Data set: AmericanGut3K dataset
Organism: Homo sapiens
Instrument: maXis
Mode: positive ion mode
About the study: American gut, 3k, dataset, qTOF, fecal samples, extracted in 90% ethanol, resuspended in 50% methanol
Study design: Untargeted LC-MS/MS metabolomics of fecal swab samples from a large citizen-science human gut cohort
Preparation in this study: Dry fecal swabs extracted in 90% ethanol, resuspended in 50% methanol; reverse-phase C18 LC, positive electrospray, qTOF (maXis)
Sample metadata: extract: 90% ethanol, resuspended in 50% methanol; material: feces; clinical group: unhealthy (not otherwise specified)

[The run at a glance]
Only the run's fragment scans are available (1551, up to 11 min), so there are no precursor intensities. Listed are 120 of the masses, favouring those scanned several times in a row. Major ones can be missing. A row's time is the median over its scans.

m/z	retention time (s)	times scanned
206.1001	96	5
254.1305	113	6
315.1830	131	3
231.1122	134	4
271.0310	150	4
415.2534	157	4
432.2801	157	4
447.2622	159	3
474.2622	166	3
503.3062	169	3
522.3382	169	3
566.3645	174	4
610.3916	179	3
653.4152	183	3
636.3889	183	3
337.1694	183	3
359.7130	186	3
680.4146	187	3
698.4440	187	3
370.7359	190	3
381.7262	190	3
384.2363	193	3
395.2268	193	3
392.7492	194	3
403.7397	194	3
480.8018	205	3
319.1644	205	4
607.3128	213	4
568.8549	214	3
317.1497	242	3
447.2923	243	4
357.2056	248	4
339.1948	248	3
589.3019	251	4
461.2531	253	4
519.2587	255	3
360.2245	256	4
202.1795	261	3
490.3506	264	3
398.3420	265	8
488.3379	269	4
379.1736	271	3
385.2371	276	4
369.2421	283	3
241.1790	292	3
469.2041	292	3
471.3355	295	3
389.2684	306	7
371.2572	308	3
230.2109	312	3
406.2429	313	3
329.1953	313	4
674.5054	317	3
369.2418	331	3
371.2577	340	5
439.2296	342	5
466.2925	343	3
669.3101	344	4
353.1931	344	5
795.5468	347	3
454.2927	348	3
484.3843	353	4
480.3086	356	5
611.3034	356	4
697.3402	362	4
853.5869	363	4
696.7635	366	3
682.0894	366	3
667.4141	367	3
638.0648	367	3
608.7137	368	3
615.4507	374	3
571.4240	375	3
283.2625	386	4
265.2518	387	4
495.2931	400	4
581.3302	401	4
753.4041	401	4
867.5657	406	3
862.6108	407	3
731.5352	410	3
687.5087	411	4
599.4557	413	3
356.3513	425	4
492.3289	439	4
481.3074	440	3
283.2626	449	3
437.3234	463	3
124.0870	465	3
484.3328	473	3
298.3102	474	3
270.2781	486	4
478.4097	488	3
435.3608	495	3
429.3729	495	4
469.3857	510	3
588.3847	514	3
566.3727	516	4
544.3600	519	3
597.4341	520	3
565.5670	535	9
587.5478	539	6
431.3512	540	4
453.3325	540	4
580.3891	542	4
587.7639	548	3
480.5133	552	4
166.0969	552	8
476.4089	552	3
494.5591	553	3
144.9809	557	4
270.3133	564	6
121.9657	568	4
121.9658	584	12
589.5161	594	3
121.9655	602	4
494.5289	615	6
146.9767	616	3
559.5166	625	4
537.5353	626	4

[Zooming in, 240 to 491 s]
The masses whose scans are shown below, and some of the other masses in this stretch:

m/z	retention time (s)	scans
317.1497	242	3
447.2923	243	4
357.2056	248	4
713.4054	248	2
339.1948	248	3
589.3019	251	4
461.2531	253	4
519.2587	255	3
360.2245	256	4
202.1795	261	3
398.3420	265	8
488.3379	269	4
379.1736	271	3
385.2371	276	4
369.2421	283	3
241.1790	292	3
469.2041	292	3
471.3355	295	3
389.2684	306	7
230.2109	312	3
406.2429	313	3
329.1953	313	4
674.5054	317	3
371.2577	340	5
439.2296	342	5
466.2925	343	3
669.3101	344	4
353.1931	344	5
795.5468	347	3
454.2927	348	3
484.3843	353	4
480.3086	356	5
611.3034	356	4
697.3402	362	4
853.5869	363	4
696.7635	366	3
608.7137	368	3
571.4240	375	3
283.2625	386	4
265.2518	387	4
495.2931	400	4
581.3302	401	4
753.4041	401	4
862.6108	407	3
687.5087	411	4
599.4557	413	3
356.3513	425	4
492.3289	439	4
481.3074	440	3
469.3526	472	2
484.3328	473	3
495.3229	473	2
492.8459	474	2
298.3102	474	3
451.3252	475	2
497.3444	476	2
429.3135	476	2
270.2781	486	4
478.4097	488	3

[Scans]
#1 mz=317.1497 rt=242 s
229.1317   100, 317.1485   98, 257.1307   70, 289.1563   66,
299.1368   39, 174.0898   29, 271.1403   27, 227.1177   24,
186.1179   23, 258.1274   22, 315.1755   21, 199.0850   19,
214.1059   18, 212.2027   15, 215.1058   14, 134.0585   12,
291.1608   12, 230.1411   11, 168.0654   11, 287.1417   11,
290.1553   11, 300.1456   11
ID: Ion C17H21N2O4+, likely [M+H]+ of C17H20N2O4; structure open. (p = 0.92)

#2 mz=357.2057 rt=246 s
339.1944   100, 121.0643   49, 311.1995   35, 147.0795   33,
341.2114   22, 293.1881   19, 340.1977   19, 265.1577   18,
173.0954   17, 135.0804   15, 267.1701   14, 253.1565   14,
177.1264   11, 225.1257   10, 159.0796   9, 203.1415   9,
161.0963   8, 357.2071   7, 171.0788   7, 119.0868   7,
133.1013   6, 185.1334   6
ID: The ion is C22H29O4+. (p = 1.00) Class: Steroids and steroid derivatives.

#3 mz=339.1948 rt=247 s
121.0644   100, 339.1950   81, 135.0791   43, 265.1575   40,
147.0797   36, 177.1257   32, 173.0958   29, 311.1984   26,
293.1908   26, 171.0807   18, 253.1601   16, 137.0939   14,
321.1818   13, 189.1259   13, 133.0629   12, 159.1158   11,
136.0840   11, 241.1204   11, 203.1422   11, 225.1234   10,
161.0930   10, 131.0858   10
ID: The ion is C22H27O3+. (p = 1.00)

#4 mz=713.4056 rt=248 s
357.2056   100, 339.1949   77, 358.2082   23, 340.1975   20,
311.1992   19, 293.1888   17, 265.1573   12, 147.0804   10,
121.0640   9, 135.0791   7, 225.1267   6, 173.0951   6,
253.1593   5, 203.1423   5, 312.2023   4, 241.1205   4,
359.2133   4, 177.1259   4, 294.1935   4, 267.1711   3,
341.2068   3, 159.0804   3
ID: The ion is C44H57O8+. (p = 0.94)

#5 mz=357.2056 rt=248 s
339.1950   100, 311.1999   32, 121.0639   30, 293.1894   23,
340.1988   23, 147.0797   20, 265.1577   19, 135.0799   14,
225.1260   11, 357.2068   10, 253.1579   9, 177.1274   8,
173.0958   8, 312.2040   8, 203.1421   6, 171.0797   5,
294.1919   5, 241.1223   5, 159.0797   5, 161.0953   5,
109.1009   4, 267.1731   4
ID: The ion is C22H29O4+. (p = 1.00)

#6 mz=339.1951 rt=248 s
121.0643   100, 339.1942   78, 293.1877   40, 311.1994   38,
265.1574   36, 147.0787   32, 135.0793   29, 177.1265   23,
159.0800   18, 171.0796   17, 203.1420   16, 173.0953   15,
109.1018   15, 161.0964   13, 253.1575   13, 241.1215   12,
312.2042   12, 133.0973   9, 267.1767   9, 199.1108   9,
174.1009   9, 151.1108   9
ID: The ion is C22H27O3+. (p = 1.00) Class: Steroids and steroid derivatives.

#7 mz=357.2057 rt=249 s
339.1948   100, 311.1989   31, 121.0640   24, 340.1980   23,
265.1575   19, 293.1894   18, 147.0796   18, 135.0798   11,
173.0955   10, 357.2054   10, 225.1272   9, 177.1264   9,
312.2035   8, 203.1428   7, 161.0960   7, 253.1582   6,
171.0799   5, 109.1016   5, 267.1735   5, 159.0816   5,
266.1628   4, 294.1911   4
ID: The ion is C22H29O4+. (p = 1.00)

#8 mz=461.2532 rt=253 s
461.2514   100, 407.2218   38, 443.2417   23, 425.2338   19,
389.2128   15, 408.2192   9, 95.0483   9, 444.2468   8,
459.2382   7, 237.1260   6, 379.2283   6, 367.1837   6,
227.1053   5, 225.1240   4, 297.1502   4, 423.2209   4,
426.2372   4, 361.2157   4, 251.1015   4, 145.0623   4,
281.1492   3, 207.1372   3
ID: Ion C26H37O7+, likely [M+H]+ of C26H36O7; structure open. (p = 0.93)

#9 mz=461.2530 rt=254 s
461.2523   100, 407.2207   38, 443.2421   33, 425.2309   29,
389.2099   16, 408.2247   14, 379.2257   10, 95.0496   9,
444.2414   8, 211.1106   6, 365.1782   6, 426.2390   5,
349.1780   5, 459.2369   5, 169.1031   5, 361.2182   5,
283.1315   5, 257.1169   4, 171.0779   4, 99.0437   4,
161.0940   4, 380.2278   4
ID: Ion C26H37O7+, likely [M+H]+ of C26H36O7; structure open. (p = 0.93)

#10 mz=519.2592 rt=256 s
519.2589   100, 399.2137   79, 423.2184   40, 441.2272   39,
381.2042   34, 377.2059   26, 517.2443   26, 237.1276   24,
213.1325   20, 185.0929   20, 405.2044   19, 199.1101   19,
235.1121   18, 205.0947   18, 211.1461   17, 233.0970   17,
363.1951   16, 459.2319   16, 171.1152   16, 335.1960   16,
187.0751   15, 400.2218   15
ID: Ion C28H39O9+, likely [M+H]+ of C28H38O9; structure open. (p = 0.91)

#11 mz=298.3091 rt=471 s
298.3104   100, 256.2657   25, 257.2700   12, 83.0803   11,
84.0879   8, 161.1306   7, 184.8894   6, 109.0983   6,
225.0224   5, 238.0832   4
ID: The ion is C19H40NO+. A better scan would help confirm this.

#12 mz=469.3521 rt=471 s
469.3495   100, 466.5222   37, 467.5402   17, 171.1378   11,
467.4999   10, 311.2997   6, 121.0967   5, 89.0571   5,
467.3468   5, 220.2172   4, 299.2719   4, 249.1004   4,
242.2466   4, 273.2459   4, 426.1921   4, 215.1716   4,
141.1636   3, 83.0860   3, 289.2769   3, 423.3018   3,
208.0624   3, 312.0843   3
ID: Best ion formula, uncertain: C27H49O6+. A better scan would help confirm this.

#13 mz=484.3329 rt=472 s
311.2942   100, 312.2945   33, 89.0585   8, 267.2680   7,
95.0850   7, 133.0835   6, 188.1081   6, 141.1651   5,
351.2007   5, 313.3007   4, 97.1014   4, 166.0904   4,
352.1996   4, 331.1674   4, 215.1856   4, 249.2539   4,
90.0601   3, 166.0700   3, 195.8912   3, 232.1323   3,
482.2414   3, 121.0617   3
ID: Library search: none. No formula scored well. Small ions: 95.0850 C7H11+, 89.0585 C4H9O2+.

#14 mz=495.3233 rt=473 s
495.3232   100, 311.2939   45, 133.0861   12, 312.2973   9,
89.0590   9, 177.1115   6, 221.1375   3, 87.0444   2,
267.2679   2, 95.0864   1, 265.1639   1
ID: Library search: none. No formula scored well. Small ions: 133.0861 C6H13O3+, 89.0590 C4H9O2+, 87.0444 C4H7O2+. Commonly read as 133.0861 (polyethylene glycol unit), 89.0590 (polyethylene glycol unit), though other structures fit.

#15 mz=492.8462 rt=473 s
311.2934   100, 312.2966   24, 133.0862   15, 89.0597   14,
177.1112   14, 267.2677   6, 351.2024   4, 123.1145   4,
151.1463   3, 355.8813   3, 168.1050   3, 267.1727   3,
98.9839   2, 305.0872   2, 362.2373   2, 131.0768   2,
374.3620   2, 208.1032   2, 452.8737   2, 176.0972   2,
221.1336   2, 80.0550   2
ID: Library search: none. No formula scored well. Small ions: 133.0862 C6H13O3+, 89.0597 C4H9O2+.

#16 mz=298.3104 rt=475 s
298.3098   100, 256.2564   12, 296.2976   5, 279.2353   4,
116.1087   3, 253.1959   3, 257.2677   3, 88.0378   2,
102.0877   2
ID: The ion is C19H40NO+.

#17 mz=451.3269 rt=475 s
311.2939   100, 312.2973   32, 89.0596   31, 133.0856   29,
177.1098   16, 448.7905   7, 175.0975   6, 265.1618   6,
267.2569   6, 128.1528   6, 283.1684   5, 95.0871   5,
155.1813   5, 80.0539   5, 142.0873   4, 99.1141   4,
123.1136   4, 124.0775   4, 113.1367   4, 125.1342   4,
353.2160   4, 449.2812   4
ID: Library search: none. No formula scored well. Small ions: 133.0856 C6H13O3+, 89.0596 C4H9O2+. Commonly read as 133.0856 (polyethylene glycol unit), 89.0596 (polyethylene glycol unit), though other structures fit.

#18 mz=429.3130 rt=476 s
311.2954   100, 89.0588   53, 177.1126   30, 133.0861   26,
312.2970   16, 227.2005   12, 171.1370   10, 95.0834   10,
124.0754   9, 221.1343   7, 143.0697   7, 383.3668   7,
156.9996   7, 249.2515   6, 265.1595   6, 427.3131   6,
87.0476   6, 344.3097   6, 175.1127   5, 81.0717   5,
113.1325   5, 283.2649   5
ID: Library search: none. No formula scored well. Small ions: 133.0861 C6H13O3+, 124.0754 C7H10NO+, 113.1325 C8H17+, 89.0588 C4H9O2+. Commonly read as 133.0861 (polyethylene glycol unit), 89.0588 (polyethylene glycol unit), though other structures fit.

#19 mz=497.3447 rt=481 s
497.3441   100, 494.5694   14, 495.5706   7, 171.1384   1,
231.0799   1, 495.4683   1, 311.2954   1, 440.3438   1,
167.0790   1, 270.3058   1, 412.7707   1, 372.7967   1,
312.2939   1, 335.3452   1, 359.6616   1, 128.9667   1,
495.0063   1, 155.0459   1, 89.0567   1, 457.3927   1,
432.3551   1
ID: Best ion formula, uncertain: C28H49O7+. A better scan would help confirm this.

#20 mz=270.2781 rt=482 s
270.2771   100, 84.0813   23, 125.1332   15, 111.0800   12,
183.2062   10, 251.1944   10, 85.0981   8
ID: Best ion formula, uncertain: C17H36NO+.

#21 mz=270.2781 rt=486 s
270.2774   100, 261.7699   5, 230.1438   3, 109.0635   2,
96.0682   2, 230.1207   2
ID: The ion is C17H36NO+. A better scan would help confirm this.

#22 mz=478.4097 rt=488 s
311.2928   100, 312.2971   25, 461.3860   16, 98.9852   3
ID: The ion is C26H56NO6+. Some main peaks are unassigned, so the spectrum may be mixed.

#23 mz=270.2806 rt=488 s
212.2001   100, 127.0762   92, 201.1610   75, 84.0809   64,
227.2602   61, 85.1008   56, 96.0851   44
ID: The ion is C17H36NO+. A better scan would help confirm this. (p = 0.90).
Possible structures for C17H35NO [M+H]+ (probability):
  3-dodecan-6-yl-1-hydroxypiperidine, CCCCCCC(CCCCC)C1CCCN(O)C1 0.09
  1-aminoheptadec-3-en-2-ol, CCCCCCCCCCCCCC=CC(O)CN 0.04
  something else 0.87

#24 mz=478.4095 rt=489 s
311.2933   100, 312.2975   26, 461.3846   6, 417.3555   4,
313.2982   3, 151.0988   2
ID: The ion is C26H56NO6+. Some main peaks are unassigned, so the spectrum may be mixed.

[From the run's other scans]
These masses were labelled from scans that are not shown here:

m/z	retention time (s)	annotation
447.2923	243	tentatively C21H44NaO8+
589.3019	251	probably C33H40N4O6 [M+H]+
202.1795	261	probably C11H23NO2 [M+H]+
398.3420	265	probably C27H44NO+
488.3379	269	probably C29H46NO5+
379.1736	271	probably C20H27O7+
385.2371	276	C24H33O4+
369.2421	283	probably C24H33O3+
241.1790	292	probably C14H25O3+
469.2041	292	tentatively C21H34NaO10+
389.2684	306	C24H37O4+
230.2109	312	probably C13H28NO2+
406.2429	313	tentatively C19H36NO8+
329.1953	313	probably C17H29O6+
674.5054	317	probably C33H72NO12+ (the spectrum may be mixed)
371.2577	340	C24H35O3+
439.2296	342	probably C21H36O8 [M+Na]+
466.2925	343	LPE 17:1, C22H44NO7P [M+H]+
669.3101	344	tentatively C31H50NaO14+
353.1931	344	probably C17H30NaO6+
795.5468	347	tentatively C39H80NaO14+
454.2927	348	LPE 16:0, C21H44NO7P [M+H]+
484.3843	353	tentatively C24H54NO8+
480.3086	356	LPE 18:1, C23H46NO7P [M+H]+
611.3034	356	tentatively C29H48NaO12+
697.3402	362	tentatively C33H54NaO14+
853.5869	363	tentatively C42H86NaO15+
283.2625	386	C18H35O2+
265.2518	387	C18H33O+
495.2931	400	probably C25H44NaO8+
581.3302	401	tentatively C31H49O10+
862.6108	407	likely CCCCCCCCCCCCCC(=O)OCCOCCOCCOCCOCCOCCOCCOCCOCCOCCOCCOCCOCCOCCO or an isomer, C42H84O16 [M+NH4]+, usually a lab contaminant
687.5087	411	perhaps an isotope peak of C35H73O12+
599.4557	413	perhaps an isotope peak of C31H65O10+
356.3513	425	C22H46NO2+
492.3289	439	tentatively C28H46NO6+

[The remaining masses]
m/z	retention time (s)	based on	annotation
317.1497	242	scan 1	probably C17H20N2O4 [M+H]+
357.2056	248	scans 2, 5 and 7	C22H29O4+
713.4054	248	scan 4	C44H57O8+
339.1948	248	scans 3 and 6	C22H27O3+
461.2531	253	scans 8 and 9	probably C26H36O7 [M+H]+
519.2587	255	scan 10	probably C28H38O9 [M+H]+
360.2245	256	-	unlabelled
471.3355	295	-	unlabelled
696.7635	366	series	likely a PEG-type polymer or detergent, one of a series 44.026 Da apart in neutral mass
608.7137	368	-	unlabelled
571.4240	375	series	likely a PEG-type polymer or detergent, one of a series 44.026 Da apart in neutral mass
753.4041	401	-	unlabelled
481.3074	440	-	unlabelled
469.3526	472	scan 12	tentatively C27H49O6+
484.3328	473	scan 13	unlabelled
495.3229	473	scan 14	unlabelled
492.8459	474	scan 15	unlabelled
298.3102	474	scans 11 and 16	probably C19H40NO+
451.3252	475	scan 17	unlabelled
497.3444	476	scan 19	tentatively C28H49O7+
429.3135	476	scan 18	unlabelled
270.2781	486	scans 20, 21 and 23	tentatively C17H36NO+
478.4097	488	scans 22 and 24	probably C26H56NO6+ (the spectrum may be mixed)